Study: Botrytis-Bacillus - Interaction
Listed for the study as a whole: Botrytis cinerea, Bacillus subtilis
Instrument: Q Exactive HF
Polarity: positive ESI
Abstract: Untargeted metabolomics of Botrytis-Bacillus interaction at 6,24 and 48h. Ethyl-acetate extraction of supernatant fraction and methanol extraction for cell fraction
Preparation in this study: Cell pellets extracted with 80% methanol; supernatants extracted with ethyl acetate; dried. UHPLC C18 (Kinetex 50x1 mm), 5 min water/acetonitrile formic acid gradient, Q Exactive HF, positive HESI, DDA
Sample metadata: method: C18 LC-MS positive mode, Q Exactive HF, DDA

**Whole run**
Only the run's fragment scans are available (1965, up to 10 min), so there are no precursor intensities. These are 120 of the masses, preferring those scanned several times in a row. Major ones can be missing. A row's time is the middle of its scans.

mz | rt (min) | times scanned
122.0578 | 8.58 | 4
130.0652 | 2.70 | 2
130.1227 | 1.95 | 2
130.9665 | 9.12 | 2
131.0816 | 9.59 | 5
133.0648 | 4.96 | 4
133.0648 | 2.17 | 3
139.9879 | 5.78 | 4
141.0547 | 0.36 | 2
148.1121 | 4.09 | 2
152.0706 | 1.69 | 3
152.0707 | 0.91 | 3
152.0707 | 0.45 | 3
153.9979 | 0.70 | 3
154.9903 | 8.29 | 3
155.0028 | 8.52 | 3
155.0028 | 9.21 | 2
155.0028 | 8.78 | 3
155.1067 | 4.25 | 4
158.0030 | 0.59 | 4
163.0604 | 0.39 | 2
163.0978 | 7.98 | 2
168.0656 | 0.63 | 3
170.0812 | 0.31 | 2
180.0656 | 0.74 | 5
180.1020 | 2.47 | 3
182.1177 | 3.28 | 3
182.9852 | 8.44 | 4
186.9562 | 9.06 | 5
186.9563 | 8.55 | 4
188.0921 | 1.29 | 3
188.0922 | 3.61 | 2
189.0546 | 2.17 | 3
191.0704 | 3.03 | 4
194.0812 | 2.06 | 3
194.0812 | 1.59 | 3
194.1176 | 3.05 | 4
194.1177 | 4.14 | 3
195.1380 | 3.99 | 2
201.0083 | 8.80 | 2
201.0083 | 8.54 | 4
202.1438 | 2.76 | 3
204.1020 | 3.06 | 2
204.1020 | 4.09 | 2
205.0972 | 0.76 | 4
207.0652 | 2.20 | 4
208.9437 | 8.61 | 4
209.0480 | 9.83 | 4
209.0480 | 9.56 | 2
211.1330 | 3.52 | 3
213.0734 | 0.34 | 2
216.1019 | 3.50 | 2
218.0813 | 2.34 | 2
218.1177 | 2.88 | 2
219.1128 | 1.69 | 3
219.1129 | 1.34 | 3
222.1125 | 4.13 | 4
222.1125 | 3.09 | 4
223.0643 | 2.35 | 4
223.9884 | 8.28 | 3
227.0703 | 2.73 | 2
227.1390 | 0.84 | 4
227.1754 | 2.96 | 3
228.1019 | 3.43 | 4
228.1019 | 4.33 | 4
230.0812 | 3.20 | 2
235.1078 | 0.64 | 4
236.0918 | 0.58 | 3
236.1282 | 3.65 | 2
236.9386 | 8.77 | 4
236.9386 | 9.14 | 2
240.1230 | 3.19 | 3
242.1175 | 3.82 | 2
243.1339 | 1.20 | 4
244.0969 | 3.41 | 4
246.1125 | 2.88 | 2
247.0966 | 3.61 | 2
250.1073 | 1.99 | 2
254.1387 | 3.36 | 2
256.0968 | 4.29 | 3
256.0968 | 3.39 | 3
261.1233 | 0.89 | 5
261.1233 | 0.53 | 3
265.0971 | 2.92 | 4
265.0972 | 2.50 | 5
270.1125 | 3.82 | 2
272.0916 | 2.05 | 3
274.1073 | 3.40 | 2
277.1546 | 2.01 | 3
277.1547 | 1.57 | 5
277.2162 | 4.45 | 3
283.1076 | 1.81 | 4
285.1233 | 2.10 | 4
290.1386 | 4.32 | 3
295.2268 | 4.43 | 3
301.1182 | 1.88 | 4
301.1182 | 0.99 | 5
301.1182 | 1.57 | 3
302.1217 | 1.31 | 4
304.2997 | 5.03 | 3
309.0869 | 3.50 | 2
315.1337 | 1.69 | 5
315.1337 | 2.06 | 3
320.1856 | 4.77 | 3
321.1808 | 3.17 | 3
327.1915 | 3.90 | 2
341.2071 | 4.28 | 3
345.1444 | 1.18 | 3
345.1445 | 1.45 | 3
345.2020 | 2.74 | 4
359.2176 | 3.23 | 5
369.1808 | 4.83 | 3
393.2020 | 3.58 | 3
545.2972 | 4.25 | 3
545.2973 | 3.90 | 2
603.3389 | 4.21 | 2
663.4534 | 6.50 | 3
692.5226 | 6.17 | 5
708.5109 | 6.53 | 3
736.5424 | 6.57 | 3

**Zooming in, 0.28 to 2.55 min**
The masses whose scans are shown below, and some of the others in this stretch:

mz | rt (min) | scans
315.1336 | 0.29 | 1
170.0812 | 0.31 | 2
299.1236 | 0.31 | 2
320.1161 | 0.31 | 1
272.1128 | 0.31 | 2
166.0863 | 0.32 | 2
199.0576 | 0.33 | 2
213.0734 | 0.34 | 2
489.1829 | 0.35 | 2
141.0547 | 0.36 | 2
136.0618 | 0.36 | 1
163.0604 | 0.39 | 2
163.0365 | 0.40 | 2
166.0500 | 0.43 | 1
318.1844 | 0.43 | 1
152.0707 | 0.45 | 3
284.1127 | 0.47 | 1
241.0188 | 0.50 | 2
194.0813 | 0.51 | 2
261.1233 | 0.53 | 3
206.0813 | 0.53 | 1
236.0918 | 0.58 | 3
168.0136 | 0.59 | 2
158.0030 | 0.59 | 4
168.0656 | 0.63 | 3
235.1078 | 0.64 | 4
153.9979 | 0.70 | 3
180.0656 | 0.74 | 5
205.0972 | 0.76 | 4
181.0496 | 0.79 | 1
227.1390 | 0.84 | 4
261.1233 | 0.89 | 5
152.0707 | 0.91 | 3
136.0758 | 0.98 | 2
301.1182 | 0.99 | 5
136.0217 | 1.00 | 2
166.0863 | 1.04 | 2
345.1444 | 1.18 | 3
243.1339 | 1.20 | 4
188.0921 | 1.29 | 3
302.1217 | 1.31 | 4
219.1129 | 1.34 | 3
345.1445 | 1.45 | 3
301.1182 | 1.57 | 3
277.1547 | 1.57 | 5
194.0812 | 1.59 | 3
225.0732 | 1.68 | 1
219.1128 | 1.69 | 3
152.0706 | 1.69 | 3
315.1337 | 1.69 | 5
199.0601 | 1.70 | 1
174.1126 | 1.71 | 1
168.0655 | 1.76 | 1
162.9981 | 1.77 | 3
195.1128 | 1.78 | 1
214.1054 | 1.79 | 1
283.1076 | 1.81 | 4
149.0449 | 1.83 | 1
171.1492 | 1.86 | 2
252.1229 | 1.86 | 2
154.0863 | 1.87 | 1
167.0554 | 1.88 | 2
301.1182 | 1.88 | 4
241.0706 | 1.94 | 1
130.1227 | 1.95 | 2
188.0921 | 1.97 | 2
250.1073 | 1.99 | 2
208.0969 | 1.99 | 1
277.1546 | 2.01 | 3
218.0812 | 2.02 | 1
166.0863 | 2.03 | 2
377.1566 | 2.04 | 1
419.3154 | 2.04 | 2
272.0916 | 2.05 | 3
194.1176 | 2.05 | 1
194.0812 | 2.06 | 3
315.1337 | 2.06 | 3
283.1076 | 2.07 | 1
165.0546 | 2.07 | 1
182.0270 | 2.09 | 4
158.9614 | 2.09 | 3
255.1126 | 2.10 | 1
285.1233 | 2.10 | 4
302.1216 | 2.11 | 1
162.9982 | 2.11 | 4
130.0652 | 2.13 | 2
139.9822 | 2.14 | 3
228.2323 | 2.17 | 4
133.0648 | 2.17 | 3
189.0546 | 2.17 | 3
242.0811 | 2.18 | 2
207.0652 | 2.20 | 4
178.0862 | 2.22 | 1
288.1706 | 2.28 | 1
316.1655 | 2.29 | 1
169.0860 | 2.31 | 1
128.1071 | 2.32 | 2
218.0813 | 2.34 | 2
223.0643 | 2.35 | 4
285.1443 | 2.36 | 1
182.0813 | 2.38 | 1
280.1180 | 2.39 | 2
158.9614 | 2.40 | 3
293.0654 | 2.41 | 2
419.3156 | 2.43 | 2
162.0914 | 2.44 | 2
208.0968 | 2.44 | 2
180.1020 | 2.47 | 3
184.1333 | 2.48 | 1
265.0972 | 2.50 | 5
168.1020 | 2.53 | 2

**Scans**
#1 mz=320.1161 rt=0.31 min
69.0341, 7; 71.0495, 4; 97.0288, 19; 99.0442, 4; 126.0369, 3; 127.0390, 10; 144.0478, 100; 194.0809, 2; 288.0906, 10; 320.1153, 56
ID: Level 4: C13H21NO6S | [M+H]+.
Fragment ions: m/z 320.1153 C13H22NO6S+ precursor; m/z 288.0906 C12H18NO5S+; m/z 144.0478 C6H10NOS+; m/z 127.0390 C6H7O3+; m/z 97.0288 C5H5O2+; m/z 69.0341 C4H5O+

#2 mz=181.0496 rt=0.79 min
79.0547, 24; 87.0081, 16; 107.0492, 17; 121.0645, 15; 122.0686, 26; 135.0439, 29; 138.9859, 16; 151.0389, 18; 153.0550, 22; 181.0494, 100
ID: Ion formula C9H9O4+; adduct and structure open. Estimated probability 0.99.
Fragment ions: m/z 181.0494 C9H9O4+ precursor; m/z 153.0550 C8H9O3+; m/z 151.0389 C8H7O3+; m/z 135.0439 C8H7O2+; m/z 107.0492 C7H7O+; m/z 87.0081 C3H3O3+; m/z 79.0547 C6H7+

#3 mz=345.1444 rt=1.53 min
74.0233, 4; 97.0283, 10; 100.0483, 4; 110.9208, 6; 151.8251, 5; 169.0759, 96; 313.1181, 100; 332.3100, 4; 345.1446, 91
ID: C18H21N2O5+; most likely C18H20N2O5 as [M+H]+. No structure assigned. Estimated probability 0.87.
Fragment ions: m/z 345.1446 C18H21N2O5+ precursor; m/z 313.1181 C17H17N2O4+; m/z 169.0759 C11H9N2+; m/z 97.0283 C5H5O2+

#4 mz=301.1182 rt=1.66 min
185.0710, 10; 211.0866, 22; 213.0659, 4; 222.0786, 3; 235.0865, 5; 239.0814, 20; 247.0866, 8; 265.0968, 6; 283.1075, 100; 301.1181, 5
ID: Tentatively 3,4,5-trihydroxy-1-(9H-pyrido[3,4-b]indol-1-yl)pentan-1-one, O=C(CC(O)C(O)CO)c1nccc2c1[nH]c1ccccc12 (C16H16N2O4, [M+H]+). Estimated probability 0.64. Class: Harmala alkaloids.
Ranked candidates for C16H16N2O4 [M+H]+: 3,4,5-trihydroxy-1-(9H-pyrido[3,4-b]indol-1-yl)pentan-1-one, O=C(CC(O)C(O)CO)c1nccc2c1[nH]c1ccccc12 (0.64); 3,4,5-trihydroxy-2-(9H-pyrido[3,4-b]indol-1-yl)pentanal, O=CC(c1nccc2c1[nH]c1ccccc12)C(O)C(O)CO (0.03); something else (0.33)
Fragment ions: m/z 301.1181 C16H17N2O4+ precursor; m/z 283.1075 C16H15N2O3+; m/z 265.0968 C16H13N2O2+; m/z 247.0866 C16H11N2O+; m/z 239.0814 C14H11N2O2+; m/z 235.0865 C15H11N2O+; m/z 213.0659 C12H9N2O2+; m/z 211.0866 C13H11N2O+; m/z 185.0710 C11H9N2O+

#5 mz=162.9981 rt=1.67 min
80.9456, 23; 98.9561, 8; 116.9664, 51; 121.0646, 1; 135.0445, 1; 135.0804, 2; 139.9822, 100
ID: Reads as inorganic or metal-containing ion. Estimated probability 0.80.

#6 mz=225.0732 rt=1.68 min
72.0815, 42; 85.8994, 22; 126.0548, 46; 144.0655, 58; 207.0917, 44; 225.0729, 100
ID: Ion formula probably C9H14NaO5+. This ion alone may not settle the call.

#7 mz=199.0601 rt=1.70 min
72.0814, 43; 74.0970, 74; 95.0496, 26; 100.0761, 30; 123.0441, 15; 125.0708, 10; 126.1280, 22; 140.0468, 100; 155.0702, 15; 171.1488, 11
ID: Likely Syringic acid, COc1cc(C(=O)O)cc(OC)c1O (C9H10O5, [M+H]+).

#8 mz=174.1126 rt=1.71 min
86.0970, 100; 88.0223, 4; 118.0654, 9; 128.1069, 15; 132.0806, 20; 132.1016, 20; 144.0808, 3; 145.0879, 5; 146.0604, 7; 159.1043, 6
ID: Tentatively N-acetyl-l-leucine, CC(=O)NC(CC(C)C)C(=O)O or a related isomer (C8H15NO3, [M+H]+). Estimated probability 0.57. Class: Carboxylic acids and derivatives.
Fragment ions: m/z 132.1016 C6H14NO2+; m/z 128.1069 C7H14NO+; m/z 86.0970 C5H12N+

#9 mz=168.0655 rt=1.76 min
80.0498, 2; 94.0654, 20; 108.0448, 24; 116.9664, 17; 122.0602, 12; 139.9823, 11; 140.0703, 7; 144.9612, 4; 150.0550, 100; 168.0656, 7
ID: C8H10NO3+; most likely C8H9NO3 as [M+H]+. No structure assigned. Estimated probability 0.89.
Fragment ions: m/z 168.0656 C8H10NO3+ precursor; m/z 150.0550 C8H8NO2+; m/z 140.0703 C7H10NO2+; m/z 122.0602 C7H8NO+; m/z 108.0448 C6H6NO+; m/z 94.0654 C6H8N+

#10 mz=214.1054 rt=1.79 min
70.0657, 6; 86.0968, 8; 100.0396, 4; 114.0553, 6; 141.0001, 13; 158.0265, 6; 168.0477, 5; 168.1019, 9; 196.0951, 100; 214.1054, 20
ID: C8H17NNaO4+; most likely C8H17NO4 as [M+Na]+. No structure assigned. Estimated probability 0.77.
Fragment ions: m/z 214.1054 C8H17NNaO4+ precursor; m/z 196.0951 C8H15NNaO3+; m/z 114.0553 C5H8NO2+; m/z 100.0396 C4H6NO2+; m/z 86.0968 C5H12N+; m/z 70.0657 C4H8N+

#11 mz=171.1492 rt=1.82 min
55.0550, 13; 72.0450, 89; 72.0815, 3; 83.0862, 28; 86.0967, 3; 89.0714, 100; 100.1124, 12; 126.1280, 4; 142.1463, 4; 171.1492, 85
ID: C9H19N2O+; most likely C9H18N2O as [M+H]+. No structure assigned. Estimated probability 0.90.
Ranked candidates for C9H18N2O [M+H]+: 3-Cyclohexyl-1,1-dimethylurea, CN(C)C(=O)NC1CCCCC1 (0.14); something else (0.86)
Fragment ions: m/z 171.1492 C9H19N2O+ precursor; m/z 100.1124 C6H14N+; m/z 89.0714 C3H9N2O+; m/z 83.0862 C6H11+; m/z 72.0450 C3H6NO+; m/z 55.0550 C4H7+

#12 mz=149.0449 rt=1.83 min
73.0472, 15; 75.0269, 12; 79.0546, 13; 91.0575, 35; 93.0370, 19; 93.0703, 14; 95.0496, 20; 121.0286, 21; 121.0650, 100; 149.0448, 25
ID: Low-mass fragments fit 95.0496 C6H7O+, 79.0546 C6H7+.

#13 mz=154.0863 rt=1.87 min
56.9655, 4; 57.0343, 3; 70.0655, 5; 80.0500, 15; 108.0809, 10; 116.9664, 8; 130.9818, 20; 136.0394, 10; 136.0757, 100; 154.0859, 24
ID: C8H12NO2+; most likely C8H11NO2 as [M+H]+. No structure assigned. Estimated probability 0.82.
Ranked candidates for C8H11NO2 [M+H]+: 1-[5-(hydroxymethyl)-1H-pyrrol-2-yl]propan-1-one, CCC(=O)c1ccc(CO)[nH]1 (0.07); 4-(1H-pyrrol-2-yl)butanoic acid, O=C(O)CCCc1ccc[nH]1 (0.04); something else (0.89)
Fragment ions: m/z 154.0859 C8H12NO2+ precursor; m/z 136.0757 C8H10NO+; m/z 108.0809 C7H10N+; m/z 80.0500 C5H6N+; m/z 70.0655 C4H8N+

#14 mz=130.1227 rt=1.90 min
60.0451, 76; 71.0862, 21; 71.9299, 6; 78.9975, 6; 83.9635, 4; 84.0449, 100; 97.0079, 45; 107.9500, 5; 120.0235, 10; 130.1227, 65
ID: C7H16NO+; most likely C7H15NO as [M+H]+. No structure assigned.

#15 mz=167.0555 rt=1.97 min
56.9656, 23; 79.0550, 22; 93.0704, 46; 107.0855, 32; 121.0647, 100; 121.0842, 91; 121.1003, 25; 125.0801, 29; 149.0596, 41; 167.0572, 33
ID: Not annotated.

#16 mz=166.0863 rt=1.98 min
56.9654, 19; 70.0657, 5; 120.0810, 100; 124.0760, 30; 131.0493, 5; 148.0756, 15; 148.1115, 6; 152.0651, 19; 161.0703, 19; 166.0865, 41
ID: C9H12NO2+; most likely C9H11NO2 as [M+H]+. No structure assigned. Estimated probability 0.79.
Ranked candidates for C9H11NO2 [M+H]+: Phenylalanine, NC(Cc1ccccc1)C(=O)O (0.13); something else (0.87)
Fragment ions: m/z 166.0865 C9H12NO2+ precursor; m/z 148.0756 C9H10NO+; m/z 131.0493 C9H7O+; m/z 124.0760 C7H10NO+; m/z 120.0810 C8H10N+; m/z 70.0657 C4H8N+

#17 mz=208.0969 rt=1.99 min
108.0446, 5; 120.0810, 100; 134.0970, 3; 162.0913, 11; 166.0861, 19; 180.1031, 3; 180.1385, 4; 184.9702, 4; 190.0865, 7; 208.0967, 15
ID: Likely N-acetylphenylalanine, CC(=O)NC(Cc1ccccc1)C(=O)O (C11H13NO3, [M+H]+). Estimated probability 0.89.
Ranked candidates for C11H13NO3 [M+H]+: N-acetylphenylalanine, CC(=O)NC(Cc1ccccc1)C(=O)O (0.89); something else (0.11)
Fragment ions: m/z 208.0967 C11H14NO3+ precursor; m/z 190.0865 C11H12NO2+; m/z 166.0861 C9H12NO2+; m/z 162.0913 C10H12NO+; m/z 120.0810 C8H10N+ phenylalanine immonium; m/z 108.0446 C6H6NO+

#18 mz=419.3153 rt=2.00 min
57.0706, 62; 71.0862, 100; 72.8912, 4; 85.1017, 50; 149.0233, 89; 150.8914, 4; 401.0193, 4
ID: C26H43O4+; most likely C26H42O4 as [M+H]+. No structure assigned. Estimated probability 0.98. Class: Benzene and substituted derivatives.
Fragment ions: m/z 149.0233 C8H5O3+; m/z 85.1017 C6H13+; m/z 71.0862 C5H11+; m/z 57.0706 C4H9+

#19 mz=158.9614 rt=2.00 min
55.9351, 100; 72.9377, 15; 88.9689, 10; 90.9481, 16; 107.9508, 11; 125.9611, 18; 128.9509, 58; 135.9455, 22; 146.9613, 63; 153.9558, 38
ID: Reads as salt cluster ion. Estimated probability 0.80.

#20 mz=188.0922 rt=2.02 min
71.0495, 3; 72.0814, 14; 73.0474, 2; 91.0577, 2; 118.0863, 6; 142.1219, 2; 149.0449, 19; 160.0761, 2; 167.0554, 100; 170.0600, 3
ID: Reads as siloxane background ion. Estimated probability 0.95.

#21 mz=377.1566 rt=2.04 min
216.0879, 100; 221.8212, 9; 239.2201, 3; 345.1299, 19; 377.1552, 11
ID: Tentatively COC(=O)NC(CCc1c(C)nc2n(C)c3nc[nH]c3c(=O)n12)C(=O)OC (C16H20N6O5, [M+H]+). This scan alone may not settle the call. Estimated probability 0.69.
Ranked candidates for C16H20N6O5 [M+H]+: COC(=O)NC(CCc1c(C)nc2n(C)c3nc[nH]c3c(=O)n12)C(=O)OC (0.69); something else (0.31)

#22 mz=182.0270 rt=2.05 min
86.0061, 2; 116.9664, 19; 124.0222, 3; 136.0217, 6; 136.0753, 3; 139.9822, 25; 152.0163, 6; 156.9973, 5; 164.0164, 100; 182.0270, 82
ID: C8H8NO2S+; most likely C8H7NO2S as [M+H]+. No structure assigned. Estimated probability 0.89.
Ranked candidates for C8H7NO2S [M+H]+: OCc1ccc(-c2nccs2)o1 (in silico) (0.21); something else (0.79)
Fragment ions: m/z 182.0270 C8H8NO2S+ precursor; m/z 164.0164 C8H6NOS+; m/z 152.0163 C7H6NOS+; m/z 136.0217 C7H6NS+

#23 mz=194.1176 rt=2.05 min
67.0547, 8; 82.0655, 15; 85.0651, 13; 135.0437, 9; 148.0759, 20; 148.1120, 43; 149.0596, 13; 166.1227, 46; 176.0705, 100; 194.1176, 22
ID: Ion formula C11H16NO2+; adduct and structure open. Estimated probability 0.99.
Fragment ions: m/z 194.1176 C11H16NO2+ precursor; m/z 166.1227 C10H16NO+; m/z 149.0596 C9H9O2+; m/z 148.1120 C10H14N+; m/z 148.0759 C9H10NO+; m/z 135.0437 C8H7O2+; m/z 85.0651 C5H9O+; m/z 82.0655 C5H8N+; m/z 67.0547 C5H7+

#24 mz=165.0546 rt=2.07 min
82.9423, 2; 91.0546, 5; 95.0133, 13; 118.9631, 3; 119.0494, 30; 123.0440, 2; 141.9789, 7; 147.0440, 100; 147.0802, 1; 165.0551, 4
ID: Ion formula C9H9O3+; adduct and structure open. Estimated probability 1.00. Class: Cinnamic acids and derivatives.
Fragment ions: m/z 165.0551 C9H9O3+ precursor; m/z 147.0440 C9H7O2+; m/z 119.0494 C8H7O+; m/z 95.0133 C5H3O2+; m/z 91.0546 C7H7+

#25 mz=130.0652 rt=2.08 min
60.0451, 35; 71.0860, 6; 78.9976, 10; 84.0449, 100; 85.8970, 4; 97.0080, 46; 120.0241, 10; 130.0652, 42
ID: Ion formula probably C9H8N+. This scan alone may not settle the call. Much of the strong signal is not assigned to this ion.

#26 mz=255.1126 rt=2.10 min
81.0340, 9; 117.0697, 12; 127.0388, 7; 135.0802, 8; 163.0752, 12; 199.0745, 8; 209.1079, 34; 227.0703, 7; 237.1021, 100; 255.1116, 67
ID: C15H15N2O2+; most likely C15H14N2O2 as [M+H]+. No structure assigned. Estimated probability 0.85.
Ranked candidates for C15H14N2O2 [M+H]+: Oxopropaline G, Cc1cnc(C(=O)CCO)c2[nH]c3ccccc3c12 (0.09); O=C(O)CCCc1nccc2c1[nH]c1ccccc12 (in silico) (0.06); 3-benzo[g]quinoxalin-3-ylpropane-1,2-diol, OCC(O)Cc1cnc2cc3ccccc3cc2n1 (0.04); Cc1cc(CO)[nH]c1C=C1C(=O)Nc2ccccc21 (0.03); CC(O)c1cccc2nc3c(CO)cccc3nc12 (in silico) (0.03); something else (0.75)
Fragment ions: m/z 255.1116 C15H15N2O2+ precursor; m/z 237.1021 C15H13N2O+; m/z 209.1079 C14H13N2+; m/z 163.0752 C10H11O2+; m/z 135.0802 C9H11O+; m/z 117.0697 C9H9+; m/z 81.0340 C5H5O+

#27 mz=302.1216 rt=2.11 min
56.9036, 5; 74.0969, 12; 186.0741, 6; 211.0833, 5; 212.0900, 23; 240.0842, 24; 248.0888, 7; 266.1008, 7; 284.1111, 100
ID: Precursor loses H2O to 284.1111. Formula candidates: C11H21NNaO7+ 0.76. If right, neutral C11H21NO7, [M+Na]+. Assuming C11H21NNaO7+: fragment formulas: 284.1111 C11H19NNaO6+, 240.0842 C9H15NNaO5+, 212.0900 C8H15NNaO4+, 186.0741 C6H13NNaO4+, 74.0969 C4H12N+.

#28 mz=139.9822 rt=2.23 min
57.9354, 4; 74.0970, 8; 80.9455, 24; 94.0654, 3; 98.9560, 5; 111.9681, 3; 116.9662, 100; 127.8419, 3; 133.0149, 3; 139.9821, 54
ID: Reads as inorganic or metal-containing ion. Estimated probability 0.80.

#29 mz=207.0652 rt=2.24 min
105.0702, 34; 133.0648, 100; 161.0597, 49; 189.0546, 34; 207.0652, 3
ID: C11H11O4+; most likely C11H10O4 as [M+H]+. No structure assigned. Estimated probability 0.88.
Fragment ions: m/z 207.0652 C11H11O4+ precursor; m/z 189.0546 C11H9O3+; m/z 161.0597 C10H9O2+; m/z 133.0648 C9H9O+; m/z 105.0702 C8H9+

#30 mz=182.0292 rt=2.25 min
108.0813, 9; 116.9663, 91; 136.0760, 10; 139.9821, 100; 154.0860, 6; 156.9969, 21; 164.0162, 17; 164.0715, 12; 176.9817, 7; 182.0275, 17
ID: Reads as inorganic or metal-containing ion. Estimated probability 0.80.

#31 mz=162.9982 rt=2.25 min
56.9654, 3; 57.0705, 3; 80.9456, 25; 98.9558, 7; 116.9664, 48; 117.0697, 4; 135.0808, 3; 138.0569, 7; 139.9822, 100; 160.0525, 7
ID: Reads as inorganic or metal-containing ion. Estimated probability 0.80.

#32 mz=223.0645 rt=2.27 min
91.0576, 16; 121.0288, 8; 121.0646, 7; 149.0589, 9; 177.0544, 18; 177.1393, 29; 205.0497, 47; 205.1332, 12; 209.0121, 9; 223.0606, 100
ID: Low-mass fragments fit 121.0646 C8H9O+.

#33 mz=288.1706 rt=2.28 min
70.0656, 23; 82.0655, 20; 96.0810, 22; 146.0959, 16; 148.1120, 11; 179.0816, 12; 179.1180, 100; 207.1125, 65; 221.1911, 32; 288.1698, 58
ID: Ion formula C16H22N3O2+; adduct and structure open. Estimated probability 0.95.
Fragment ions: m/z 288.1698 C16H22N3O2+ precursor; m/z 207.1125 C11H15N2O2+; m/z 179.1180 C10H15N2O+; m/z 179.0816 C9H11N2O2+; m/z 148.1120 C10H14N+; m/z 146.0959 C10H12N+; m/z 96.0810 C6H10N+; m/z 82.0655 C5H8N+; m/z 70.0656 C4H8N+

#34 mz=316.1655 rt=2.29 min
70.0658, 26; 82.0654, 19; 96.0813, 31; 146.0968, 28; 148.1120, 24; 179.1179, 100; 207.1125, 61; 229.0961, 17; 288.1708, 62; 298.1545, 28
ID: C17H22N3O3+; most likely C17H21N3O3 as [M+H]+. No structure assigned. Estimated probability 0.76.
Fragment ions: m/z 288.1708 C16H22N3O2+; m/z 207.1125 C11H15N2O2+; m/z 179.1179 C10H15N2O+; m/z 148.1120 C10H14N+; m/z 146.0968 C10H12N+; m/z 96.0813 C6H10N+; m/z 82.0654 C5H8N+; m/z 70.0658 C4H8N+

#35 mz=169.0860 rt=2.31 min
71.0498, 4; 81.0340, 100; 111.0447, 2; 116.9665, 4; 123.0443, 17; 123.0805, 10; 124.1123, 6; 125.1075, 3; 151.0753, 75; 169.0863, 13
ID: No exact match. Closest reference: Phloroglucinol, Oc1cc(O)cc(O)c1 ([M+H]+ 127.0390), shifted by +42.0470 (+C3H6). Ion C9H13O3+, neutral C9H12O3. Treat the relationship as a lead only.
Fragment ions: m/z 169.0863 C9H13O3+ precursor; m/z 151.0753 C9H11O2+; m/z 123.0805 C8H11O+; m/z 111.0447 C6H7O2+; m/z 81.0340 C5H5O+; m/z 71.0498 C4H7O+

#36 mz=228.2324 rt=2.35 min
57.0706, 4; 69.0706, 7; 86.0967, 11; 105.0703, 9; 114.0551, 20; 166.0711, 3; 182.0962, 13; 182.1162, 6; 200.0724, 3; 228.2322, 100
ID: Ion formula probably C14H30NO+.

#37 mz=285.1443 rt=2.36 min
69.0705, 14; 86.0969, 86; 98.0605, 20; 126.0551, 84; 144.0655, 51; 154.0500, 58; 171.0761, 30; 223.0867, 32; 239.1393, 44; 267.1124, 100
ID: Ion formula probably C13H21N2O5+. Estimated probability 0.55.
Ranked candidates for C13H20N2O5 [M+H]+: CCC(C)C(NC(=O)CCN1C(=O)CCC1=O)C(=O)O (0.06); CCC(C)C(NC(=O)C(C)N1C(=O)CCC1=O)C(=O)O (0.04); something else (0.90)
Fragment ions: m/z 239.1393 C12H19N2O3+; m/z 171.0761 C7H11N2O3+; m/z 154.0500 C7H8NO3+; m/z 144.0655 C6H10NO3+; m/z 126.0551 C6H8NO2+; m/z 98.0605 C5H8NO+; m/z 86.0969 C5H12N+; m/z 69.0705 C5H9+

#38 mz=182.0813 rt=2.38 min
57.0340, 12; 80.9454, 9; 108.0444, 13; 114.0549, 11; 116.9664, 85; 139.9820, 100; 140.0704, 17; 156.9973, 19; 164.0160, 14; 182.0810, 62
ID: Ion formula probably C9H12NO3+. Much of the strong signal is not assigned to this ion.

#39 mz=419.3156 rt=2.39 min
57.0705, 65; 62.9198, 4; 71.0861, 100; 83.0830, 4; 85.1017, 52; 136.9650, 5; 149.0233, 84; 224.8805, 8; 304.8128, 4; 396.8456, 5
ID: C26H43O4+; most likely C26H42O4 as [M+H]+. No structure assigned. Estimated probability 0.97. Class: Benzene and substituted derivatives.
Fragment ions: m/z 149.0233 C8H5O3+; m/z 85.1017 C6H13+; m/z 71.0861 C5H11+; m/z 57.0705 C4H9+

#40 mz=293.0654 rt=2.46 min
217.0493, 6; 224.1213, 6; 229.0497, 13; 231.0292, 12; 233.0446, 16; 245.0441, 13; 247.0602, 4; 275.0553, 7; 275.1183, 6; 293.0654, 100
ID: Precursor loses H2O to 275.0553, CH2O2 to 247.0602, C2H4O2 to 233.0446, CH2O2 + H2O to 229.0497.

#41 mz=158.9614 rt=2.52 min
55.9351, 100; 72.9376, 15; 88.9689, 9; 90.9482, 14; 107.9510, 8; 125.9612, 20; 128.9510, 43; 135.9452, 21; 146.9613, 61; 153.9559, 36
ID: Reads as salt cluster ion. Estimated probability 0.80.

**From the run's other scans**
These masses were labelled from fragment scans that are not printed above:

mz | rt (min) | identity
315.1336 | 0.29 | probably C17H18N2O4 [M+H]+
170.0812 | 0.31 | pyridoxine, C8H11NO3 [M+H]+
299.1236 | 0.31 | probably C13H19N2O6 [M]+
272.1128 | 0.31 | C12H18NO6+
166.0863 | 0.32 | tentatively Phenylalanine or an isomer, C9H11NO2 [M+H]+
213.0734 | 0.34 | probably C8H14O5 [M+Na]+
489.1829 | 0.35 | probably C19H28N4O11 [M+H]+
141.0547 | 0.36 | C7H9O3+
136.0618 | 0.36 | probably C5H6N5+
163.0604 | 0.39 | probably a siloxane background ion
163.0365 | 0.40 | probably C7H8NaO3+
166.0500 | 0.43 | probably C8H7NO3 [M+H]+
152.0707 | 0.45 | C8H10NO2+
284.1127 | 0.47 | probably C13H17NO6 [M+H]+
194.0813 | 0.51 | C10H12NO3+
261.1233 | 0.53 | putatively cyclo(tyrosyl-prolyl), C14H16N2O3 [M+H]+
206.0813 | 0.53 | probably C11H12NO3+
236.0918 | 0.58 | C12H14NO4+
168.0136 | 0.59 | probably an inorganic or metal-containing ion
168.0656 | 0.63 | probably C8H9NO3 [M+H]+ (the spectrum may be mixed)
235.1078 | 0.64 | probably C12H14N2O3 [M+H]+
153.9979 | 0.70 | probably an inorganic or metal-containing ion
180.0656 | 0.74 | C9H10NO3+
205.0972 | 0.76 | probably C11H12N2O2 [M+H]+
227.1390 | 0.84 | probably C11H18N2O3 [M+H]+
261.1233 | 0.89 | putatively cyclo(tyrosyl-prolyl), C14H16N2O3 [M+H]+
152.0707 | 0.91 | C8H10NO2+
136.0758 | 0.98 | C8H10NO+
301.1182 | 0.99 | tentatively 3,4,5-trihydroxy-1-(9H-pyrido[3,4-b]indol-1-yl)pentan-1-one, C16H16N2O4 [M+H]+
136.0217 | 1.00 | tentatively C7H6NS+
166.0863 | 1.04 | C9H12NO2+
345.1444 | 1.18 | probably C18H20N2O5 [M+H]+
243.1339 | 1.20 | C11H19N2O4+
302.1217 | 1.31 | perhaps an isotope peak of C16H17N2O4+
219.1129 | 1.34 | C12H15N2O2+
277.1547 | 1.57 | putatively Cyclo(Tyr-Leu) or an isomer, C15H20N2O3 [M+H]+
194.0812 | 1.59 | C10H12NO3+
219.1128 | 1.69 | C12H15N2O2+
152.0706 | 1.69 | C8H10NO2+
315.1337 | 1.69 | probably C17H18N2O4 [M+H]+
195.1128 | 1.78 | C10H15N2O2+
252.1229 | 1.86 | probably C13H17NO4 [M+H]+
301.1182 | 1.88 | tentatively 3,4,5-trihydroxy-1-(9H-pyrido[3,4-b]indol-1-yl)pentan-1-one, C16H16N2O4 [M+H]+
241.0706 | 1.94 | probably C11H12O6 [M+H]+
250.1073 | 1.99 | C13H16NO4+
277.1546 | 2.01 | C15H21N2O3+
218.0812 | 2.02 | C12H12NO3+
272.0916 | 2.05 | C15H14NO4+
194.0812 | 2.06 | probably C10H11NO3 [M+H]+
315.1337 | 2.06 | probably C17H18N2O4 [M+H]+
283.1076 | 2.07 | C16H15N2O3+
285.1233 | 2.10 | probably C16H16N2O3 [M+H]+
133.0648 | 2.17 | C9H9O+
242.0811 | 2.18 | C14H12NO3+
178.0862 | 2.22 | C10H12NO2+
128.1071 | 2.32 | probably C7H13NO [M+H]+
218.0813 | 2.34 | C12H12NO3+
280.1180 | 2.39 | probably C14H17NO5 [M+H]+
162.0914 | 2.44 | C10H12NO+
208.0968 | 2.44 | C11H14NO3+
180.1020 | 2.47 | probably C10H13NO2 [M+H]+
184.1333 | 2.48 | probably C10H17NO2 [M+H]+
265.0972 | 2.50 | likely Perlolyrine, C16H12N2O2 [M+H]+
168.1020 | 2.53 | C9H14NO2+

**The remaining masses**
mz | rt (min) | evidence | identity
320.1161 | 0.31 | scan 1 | probably C13H21NO6S [M+H]+
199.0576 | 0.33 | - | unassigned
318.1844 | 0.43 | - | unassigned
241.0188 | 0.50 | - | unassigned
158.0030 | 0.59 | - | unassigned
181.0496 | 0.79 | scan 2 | C9H9O4+
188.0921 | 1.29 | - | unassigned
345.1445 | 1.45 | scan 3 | probably C18H20N2O5 [M+H]+
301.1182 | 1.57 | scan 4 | tentatively 3,4,5-trihydroxy-1-(9H-pyrido[3,4-b]indol-1-yl)pentan-1-one, C16H16N2O4 [M+H]+
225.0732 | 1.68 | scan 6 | tentatively C9H14NaO5+
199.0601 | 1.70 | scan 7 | likely Syringic acid, C9H10O5 [M+H]+
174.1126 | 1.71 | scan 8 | tentatively N-acetyl-l-leucine or an isomer, C8H15NO3 [M+H]+
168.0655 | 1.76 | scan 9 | probably C8H9NO3 [M+H]+
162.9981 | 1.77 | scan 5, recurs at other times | probably an inorganic or metal-containing ion (perhaps background, or a peak's tail)
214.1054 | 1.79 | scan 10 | probably C8H17NO4 [M+Na]+
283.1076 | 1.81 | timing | probably [M+H-H2O]+ of the molecule that gives 301.1182 (C16H16N2O4)
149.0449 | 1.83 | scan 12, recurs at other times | unassigned (perhaps background, or a peak's tail)
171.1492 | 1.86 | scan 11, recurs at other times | probably C9H18N2O [M+H]+ (perhaps background, or a peak's tail)
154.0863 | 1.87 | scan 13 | probably C8H11NO2 [M+H]+
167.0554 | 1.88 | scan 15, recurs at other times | unassigned (perhaps background, or a peak's tail)
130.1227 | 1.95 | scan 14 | probably C7H15NO [M+H]+
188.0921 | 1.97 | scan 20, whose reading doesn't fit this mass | unassigned
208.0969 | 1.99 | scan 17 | likely N-acetylphenylalanine, C11H13NO3 [M+H]+
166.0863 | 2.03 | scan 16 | probably C9H11NO2 [M+H]+
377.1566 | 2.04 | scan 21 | tentatively COC(=O)NC(CCc1c(C)nc2n(C)c3nc[nH]c3c(=O)n12)C(=O)OC, C16H20N6O5 [M+H]+
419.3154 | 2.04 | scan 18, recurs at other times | probably C26H42O4 [M+H]+ (perhaps background, or a peak's tail)
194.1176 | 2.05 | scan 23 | C11H16NO2+
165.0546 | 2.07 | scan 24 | C9H9O3+
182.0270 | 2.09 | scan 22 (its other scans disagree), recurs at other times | probably C8H7NO2S [M+H]+ (perhaps background, or a peak's tail)
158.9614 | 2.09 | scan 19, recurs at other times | probably a salt cluster ion (perhaps background, or a peak's tail)
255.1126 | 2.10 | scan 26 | probably C15H14N2O2 [M+H]+
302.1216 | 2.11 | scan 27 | unassigned
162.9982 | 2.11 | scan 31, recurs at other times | probably an inorganic or metal-containing ion (perhaps background, or a peak's tail)
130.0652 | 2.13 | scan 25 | tentatively C9H8N+ (the spectrum may be mixed)
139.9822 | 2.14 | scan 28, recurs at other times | probably an inorganic or metal-containing ion (perhaps background, or a peak's tail)
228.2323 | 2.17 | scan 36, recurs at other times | tentatively C14H30NO+ (perhaps background, or a peak's tail)
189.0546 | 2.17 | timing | probably [M+H-H2O]+ of the molecule that gives 207.0652 (C11H10O4)
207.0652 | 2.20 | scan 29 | probably C11H10O4 [M+H]+
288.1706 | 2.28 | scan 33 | C16H22N3O2+
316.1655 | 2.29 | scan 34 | probably C17H21N3O3 [M+H]+
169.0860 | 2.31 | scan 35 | probably C9H12O3 [M+H]+
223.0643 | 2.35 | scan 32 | unassigned
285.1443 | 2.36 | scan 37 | tentatively C13H21N2O5+
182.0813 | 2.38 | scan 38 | tentatively C9H12NO3+ (the spectrum may be mixed)
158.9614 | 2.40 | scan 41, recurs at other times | probably a salt cluster ion (perhaps background, or a peak's tail)
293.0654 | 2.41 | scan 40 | unassigned
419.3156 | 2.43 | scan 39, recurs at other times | probably C26H42O4 [M+H]+ (perhaps background, or a peak's tail)

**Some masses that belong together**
- At 1.88 min, 2 masses probably come from one molecule, tentatively 3,4,5-trihydroxy-1-(9H-pyrido[3,4-b]indol-1-yl)pentan-1-one (C16H16N2O4): 301.1182 [M+H]+ and 283.1076 [M+H-H2O]+.
- At 2.20 min, 2 masses probably come from one molecule, C11H10O4: 207.0652 [M+H]+ and 189.0546 [M+H-H2O]+.